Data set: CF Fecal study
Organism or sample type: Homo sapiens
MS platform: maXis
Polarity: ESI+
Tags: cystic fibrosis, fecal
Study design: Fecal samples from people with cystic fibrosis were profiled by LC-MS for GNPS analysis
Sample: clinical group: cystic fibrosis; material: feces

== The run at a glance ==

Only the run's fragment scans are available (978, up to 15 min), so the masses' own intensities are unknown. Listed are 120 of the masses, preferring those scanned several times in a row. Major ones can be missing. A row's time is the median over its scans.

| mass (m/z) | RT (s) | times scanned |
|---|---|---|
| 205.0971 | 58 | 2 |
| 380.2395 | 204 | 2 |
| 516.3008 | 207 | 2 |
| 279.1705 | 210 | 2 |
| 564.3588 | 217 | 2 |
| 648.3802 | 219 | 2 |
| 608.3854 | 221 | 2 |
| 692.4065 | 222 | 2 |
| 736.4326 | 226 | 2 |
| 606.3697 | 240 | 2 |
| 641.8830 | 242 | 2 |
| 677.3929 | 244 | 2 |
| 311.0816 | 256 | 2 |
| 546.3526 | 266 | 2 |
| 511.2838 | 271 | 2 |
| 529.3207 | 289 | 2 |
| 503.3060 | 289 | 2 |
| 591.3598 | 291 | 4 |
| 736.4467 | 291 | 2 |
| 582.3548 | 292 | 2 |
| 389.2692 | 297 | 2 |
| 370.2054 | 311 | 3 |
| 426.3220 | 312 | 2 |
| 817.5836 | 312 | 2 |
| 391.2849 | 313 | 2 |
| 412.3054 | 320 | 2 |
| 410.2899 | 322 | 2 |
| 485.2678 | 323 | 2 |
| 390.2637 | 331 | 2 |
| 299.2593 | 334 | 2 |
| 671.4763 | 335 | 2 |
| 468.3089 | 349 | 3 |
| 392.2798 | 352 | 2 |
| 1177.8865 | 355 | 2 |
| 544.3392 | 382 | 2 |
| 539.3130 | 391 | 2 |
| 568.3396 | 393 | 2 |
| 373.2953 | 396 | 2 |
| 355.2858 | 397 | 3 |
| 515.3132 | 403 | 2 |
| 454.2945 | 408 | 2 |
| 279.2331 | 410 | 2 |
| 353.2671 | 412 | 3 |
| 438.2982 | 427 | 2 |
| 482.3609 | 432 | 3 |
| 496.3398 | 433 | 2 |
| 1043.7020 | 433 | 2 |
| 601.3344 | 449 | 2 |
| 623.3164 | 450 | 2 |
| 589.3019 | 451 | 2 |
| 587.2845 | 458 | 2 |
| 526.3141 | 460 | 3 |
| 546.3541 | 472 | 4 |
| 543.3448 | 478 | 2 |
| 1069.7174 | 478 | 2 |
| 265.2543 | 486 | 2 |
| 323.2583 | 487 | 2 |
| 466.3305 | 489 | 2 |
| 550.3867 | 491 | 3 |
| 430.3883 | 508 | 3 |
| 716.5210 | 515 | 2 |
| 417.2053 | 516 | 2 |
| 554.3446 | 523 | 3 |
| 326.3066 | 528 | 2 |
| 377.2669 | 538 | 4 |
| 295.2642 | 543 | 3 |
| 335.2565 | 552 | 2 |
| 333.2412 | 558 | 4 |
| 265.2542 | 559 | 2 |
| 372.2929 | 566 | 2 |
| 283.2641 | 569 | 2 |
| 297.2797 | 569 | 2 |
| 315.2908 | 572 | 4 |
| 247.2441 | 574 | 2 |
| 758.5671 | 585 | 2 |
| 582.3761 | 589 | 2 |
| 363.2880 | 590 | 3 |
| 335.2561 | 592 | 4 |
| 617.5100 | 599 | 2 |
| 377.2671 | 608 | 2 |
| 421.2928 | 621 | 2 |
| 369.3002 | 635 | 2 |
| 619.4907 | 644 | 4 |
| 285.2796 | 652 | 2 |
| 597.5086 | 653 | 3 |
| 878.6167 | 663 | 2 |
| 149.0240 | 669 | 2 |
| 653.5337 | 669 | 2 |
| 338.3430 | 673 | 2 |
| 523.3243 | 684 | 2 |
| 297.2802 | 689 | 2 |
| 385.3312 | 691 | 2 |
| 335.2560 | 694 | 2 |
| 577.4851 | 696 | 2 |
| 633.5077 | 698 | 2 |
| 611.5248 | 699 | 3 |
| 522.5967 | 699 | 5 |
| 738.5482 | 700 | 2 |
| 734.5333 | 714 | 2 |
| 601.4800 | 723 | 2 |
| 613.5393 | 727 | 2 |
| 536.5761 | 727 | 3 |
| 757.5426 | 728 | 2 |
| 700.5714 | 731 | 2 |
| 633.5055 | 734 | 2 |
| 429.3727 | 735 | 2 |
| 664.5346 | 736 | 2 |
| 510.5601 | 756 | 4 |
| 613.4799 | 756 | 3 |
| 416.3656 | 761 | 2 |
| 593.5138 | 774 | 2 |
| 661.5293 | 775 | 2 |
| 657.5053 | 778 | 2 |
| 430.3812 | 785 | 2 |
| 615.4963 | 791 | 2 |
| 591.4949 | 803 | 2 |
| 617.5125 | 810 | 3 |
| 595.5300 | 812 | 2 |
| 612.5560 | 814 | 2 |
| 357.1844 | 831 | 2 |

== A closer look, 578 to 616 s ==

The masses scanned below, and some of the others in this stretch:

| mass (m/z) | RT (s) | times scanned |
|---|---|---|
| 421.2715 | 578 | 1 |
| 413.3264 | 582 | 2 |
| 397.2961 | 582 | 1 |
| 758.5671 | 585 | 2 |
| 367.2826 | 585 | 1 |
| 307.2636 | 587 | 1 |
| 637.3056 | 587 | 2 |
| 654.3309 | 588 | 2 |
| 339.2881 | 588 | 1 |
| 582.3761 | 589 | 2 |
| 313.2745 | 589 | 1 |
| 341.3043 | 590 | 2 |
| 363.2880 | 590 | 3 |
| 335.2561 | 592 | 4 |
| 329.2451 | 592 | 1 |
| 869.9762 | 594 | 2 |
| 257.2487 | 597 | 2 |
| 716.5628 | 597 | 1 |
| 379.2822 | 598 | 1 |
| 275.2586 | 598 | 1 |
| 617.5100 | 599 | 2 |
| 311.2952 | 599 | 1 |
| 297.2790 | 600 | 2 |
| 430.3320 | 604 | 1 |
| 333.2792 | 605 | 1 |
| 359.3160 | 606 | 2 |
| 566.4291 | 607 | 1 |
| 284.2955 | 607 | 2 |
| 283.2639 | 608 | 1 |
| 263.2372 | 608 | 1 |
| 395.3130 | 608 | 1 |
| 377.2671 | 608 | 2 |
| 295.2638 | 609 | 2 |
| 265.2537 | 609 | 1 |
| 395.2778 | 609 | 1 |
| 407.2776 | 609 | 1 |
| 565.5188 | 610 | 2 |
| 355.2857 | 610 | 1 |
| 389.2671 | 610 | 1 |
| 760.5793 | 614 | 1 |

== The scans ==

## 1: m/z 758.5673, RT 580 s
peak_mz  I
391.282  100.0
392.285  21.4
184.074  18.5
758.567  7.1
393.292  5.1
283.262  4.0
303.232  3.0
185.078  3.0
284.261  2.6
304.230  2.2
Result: A weak lead: PC 34:2, C42H80NO8P, [M+H]+. Estimated probability 0.52.

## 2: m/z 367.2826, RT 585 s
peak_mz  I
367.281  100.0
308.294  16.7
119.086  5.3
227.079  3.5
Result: Ion formula probably C20H40NaO4+. This ion alone may not settle the call.

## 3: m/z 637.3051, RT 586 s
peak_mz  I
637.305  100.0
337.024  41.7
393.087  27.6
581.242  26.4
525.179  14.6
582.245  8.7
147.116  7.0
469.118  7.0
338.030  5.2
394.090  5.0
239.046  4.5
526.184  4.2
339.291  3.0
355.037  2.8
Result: Mass differences fit C4H8 to 581.242. Ion formula probably C33H51O8P2+. Estimated probability 0.58.

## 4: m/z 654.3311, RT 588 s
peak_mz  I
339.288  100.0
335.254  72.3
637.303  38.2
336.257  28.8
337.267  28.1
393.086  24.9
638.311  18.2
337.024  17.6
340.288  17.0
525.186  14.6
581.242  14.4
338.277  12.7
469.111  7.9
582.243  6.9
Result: Mass differences fit NH3 to 637.303. Formula: undetermined. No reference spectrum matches.

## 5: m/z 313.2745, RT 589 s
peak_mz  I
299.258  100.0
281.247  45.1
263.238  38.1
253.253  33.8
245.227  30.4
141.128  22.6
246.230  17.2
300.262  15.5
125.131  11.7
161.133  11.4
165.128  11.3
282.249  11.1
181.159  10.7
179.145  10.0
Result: Likely formula C19H36O3 ([M+H]+, ion C19H37O3+). Estimated probability 0.91. Likely class: Fatty Acyls.
Structure candidates for C19H36O3 [M+H]+, most likely first: Methyl 10-oxooctadecanoate, CCCCCCCCC(=O)CCCCCCCCC(=O)OC: 0.44 | something else: 0.56

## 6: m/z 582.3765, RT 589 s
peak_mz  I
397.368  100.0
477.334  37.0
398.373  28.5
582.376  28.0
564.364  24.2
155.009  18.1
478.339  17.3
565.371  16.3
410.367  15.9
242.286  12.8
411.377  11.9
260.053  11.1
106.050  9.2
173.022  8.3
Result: Mass differences fit H2O to 564.364. A weak lead: LPS 22:0, C28H56NO9P, [M+H]+. Estimated probability 0.64.

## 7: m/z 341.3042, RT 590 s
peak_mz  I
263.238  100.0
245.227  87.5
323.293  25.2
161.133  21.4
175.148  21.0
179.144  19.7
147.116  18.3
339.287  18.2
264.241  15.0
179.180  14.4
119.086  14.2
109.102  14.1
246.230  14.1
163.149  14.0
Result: Composition C21H41O3+; not identified further. Estimated probability 0.98.

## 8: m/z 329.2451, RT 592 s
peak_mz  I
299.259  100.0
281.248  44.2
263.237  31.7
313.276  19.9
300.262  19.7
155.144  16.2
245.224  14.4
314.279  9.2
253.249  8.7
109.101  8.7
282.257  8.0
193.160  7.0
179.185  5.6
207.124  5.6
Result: Ion formula probably C20H34NaO2+. This ion alone may not settle the call. Much of the strong signal is not assigned to this ion.

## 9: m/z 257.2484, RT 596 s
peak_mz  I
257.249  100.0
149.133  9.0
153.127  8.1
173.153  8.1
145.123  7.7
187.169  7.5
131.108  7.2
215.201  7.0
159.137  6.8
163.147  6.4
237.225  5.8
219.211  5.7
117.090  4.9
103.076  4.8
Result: Mass differences fit C3H6 to 215.201. Composition C16H33O2+; not identified further.

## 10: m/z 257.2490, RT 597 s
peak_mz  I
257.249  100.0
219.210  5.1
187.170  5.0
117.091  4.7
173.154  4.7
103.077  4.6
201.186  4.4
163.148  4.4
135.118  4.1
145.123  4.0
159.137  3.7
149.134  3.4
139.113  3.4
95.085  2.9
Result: Mass differences fit C4H8 to 201.186. Ion formula probably C16H33O2+. Estimated probability 0.80.

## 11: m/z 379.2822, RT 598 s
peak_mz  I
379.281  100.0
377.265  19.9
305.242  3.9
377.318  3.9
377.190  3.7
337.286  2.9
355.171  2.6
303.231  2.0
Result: Composition C21H40NaO4+; not identified further. This scan alone may not settle the call.

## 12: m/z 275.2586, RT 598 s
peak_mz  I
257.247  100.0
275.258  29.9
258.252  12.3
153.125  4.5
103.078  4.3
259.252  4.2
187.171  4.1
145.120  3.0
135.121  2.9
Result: Mass differences fit H2O to 257.247. Likely formula C16H34O3 ([M+H]+, ion C16H35O3+). Estimated probability 0.76.

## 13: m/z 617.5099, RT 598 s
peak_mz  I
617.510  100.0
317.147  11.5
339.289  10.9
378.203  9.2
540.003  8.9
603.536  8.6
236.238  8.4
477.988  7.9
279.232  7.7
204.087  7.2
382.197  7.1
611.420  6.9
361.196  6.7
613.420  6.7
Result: Ion formula probably C37H70NaO5+. This scan alone may not settle the call.

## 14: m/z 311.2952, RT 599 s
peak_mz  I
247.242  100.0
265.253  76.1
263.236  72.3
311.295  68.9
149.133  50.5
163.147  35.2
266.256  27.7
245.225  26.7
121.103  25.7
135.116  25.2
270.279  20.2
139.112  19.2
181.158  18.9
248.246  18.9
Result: Composition C20H39O2+; not identified further. Estimated probability 1.00.

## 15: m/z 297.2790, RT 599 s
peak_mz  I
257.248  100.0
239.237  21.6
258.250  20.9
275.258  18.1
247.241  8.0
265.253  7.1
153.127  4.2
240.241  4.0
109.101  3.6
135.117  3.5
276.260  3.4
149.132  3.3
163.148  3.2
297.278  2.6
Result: A weak lead: FA 18:1 methyl ester, C19H36O2, [M+H]+. Estimated probability 0.64.

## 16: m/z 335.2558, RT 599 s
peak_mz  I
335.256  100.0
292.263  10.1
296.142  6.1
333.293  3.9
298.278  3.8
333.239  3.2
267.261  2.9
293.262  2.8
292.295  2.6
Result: Appears at about the same time as scan 5, and the two masses fit one molecule, C19H36O3, as [M+H]+ there and [M+Na]+ here. That would make the ion C19H36NaO3+.

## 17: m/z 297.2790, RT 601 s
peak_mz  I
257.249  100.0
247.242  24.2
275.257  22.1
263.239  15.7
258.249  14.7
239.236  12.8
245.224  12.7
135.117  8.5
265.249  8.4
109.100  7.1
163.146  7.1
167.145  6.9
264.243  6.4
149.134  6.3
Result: A weak lead: FA 18:1 methyl ester, C19H36O2, [M+H]+. Estimated probability 0.63.

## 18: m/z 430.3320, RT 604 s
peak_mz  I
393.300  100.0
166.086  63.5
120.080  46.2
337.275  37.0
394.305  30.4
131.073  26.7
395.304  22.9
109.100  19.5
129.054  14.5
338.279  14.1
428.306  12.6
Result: A weak lead: FA 18:1 amide of phenylalanine, C27H43NO3, [M+H]+. Estimated probability 0.56.

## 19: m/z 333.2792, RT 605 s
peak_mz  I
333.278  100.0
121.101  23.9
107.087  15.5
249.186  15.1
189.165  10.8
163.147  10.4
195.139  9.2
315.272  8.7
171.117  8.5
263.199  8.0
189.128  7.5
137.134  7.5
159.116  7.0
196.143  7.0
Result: A weak lead: FA 22:4, C22H36O2, [M+H]+. Estimated probability 0.65.

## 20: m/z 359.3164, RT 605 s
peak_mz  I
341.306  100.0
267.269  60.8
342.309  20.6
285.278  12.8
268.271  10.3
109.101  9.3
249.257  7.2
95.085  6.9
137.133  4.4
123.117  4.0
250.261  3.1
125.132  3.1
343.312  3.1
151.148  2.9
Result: Mass differences fit H2O to 341.306. Likely the lipid MG 18:0 (C21H42O4, [M+H]+). Estimated probability 0.75.

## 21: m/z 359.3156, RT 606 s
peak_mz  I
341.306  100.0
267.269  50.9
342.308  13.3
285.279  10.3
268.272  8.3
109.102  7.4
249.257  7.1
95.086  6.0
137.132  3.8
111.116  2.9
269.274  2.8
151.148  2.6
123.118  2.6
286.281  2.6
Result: Mass differences fit H2O to 341.306. Likely the lipid MG 18:0 (C21H42O4, [M+H]+). Estimated probability 0.75.

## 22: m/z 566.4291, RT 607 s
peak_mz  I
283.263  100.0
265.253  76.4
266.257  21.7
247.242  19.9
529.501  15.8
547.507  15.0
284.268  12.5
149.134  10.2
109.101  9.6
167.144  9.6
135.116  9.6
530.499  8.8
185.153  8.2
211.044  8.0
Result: Fragments with one fitting formula: 149.134 C11H17+. Formula: undetermined. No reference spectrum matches.

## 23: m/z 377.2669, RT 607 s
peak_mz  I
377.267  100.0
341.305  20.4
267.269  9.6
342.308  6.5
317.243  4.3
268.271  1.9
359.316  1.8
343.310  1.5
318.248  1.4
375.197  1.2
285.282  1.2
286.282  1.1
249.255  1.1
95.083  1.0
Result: Mass differences fit C2H4O2 to 317.243. Ion formula probably C21H38NaO4+. This ion alone may not settle the call.

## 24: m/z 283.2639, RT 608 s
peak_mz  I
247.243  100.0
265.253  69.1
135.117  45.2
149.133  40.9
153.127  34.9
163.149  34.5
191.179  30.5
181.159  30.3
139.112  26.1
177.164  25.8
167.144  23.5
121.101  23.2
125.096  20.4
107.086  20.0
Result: Composition C18H35O2+; not identified further. Estimated probability 1.00.

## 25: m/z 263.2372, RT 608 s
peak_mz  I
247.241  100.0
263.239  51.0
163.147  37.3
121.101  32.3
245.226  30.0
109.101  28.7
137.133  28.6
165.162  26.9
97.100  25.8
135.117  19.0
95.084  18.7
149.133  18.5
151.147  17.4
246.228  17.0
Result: Mass differences fit H2O to 245.226. Composition C18H31O+; not identified further.

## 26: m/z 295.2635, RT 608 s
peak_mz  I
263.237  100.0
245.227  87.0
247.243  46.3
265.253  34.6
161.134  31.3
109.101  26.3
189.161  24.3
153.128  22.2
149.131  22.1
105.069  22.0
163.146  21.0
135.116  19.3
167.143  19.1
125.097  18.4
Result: Mass differences fit CH2O to 265.253, CH4O to 263.237. Composition C19H35O2+; not identified further. Estimated probability 1.00.

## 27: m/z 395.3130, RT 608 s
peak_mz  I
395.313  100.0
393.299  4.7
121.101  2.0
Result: Composition C22H44NaO4+; not identified further. This ion alone may not settle the call.

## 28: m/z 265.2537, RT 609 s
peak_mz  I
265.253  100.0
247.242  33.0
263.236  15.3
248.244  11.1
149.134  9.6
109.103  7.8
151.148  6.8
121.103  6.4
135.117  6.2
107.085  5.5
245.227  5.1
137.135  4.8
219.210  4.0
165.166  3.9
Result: Composition C18H33O+; not identified further. Estimated probability 1.00.

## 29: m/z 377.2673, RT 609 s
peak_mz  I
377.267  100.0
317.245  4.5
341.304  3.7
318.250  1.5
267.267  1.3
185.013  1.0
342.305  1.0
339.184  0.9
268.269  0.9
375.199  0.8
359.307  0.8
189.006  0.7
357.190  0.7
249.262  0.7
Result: Mass differences fit C2H4O2 to 317.245. Ion formula probably C21H38NaO4+.

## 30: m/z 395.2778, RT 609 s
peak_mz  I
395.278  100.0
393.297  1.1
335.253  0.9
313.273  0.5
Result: Ion formula probably C21H40NaO5+. This ion alone may not settle the call.

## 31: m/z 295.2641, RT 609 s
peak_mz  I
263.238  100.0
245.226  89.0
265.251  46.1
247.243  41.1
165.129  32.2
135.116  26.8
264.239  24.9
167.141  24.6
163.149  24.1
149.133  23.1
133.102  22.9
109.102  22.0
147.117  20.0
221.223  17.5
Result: Mass differences fit CH4O to 263.238. Composition C19H35O2+; not identified further. Estimated probability 1.00.

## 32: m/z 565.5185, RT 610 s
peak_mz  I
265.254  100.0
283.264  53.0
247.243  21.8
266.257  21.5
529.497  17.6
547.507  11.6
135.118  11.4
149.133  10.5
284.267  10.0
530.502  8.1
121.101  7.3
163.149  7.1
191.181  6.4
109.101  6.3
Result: Composition C36H69O4+; not identified further. Estimated probability 1.00.

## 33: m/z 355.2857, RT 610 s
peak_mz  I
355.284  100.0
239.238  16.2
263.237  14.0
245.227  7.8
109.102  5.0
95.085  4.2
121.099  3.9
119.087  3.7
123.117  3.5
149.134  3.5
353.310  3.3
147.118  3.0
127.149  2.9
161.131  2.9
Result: Likely the lipid MG 18:2 (C21H38O4, [M+H]+). Estimated probability 0.76.

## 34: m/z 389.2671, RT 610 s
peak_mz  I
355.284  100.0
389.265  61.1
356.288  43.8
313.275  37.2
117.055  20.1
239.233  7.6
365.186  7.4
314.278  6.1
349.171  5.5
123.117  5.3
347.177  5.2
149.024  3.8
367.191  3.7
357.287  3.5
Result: Fragments with one fitting formula: 123.117 C9H15+, 117.055 C5H9O3+. Formula: undetermined. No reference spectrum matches.

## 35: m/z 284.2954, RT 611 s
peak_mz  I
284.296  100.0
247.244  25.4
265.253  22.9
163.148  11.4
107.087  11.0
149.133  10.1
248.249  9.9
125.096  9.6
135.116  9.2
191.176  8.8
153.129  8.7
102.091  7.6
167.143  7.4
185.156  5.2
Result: Ion formula probably C18H38NO+.

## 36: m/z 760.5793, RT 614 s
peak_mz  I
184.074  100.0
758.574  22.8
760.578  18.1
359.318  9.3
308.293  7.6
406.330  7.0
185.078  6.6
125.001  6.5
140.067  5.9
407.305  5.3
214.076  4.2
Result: Likely formula C42H82NO8P ([M+H]+, ion C42H83NO8P+). Estimated probability 0.81. Likely class: Glycerophospholipids. This scan alone may not settle the call.

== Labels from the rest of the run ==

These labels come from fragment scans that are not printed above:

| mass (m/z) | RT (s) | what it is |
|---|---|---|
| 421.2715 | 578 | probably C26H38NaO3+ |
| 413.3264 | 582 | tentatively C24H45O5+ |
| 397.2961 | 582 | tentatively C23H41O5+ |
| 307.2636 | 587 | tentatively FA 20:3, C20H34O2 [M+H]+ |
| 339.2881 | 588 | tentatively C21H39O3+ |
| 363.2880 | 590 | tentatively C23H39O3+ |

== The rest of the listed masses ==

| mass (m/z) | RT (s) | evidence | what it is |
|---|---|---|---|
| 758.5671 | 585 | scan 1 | tentatively PC 34:2, C42H80NO8P [M+H]+ |
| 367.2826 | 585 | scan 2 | tentatively C20H40NaO4+ |
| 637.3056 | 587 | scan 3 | tentatively C33H51O8P2+ |
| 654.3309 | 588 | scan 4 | unknown |
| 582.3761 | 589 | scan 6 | tentatively LPS 22:0, C28H56NO9P [M+H]+ |
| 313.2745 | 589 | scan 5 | probably C19H36O3 [M+H]+ |
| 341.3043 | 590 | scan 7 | C21H41O3+ |
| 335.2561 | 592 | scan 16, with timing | probably [M+Na]+ of the molecule that gives 313.2745 (C19H36O3) |
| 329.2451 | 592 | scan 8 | tentatively C20H34NaO2+ (the spectrum may be mixed) |
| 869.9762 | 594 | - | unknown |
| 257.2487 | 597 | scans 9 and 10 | probably C16H33O2+ |
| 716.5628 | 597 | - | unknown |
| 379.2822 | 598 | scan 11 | probably C21H40NaO4+ |
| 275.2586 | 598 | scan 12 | probably C16H34O3 [M+H]+ |
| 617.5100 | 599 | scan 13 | tentatively C37H70NaO5+ |
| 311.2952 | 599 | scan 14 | C20H39O2+ |
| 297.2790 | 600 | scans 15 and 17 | tentatively FA 18:1 methyl ester, C19H36O2 [M+H]+ |
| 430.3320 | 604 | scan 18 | tentatively FA 18:1 amide of phenylalanine, C27H43NO3 [M+H]+ |
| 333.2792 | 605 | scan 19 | tentatively FA 22:4, C22H36O2 [M+H]+ |
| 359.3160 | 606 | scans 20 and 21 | likely MG 18:0, C21H42O4 [M+H]+ |
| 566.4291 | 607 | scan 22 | unknown |
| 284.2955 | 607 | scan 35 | tentatively C18H38NO+ |
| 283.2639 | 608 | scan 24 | C18H35O2+ |
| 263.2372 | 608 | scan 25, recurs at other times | probably C18H31O+ (perhaps background, or a peak's tail) |
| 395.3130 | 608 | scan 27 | probably C22H44NaO4+ |
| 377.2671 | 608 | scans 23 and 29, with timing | probably [M+Na]+ of the molecule that gives 355.2857 (likely MG 18:2) |
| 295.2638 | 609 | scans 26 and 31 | C19H35O2+ |
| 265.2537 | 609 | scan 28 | C18H33O+ |
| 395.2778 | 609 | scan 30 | tentatively C21H40NaO5+ |
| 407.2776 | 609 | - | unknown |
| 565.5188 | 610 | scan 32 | C36H69O4+ |
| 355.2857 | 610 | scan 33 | likely MG 18:2, C21H38O4 [M+H]+ |
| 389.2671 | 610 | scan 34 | unknown |
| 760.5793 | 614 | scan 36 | probably C42H82NO8P [M+H]+ |

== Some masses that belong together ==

- At 589 s, 2 masses probably come from one molecule, C19H36O3: 313.2745 [M+H]+ and 335.2561 [M+Na]+.
- At 610 s, 2 masses probably come from one molecule, likely MG 18:2 (C21H38O4): 355.2857 [M+H]+ and 377.2671 [M+Na]+.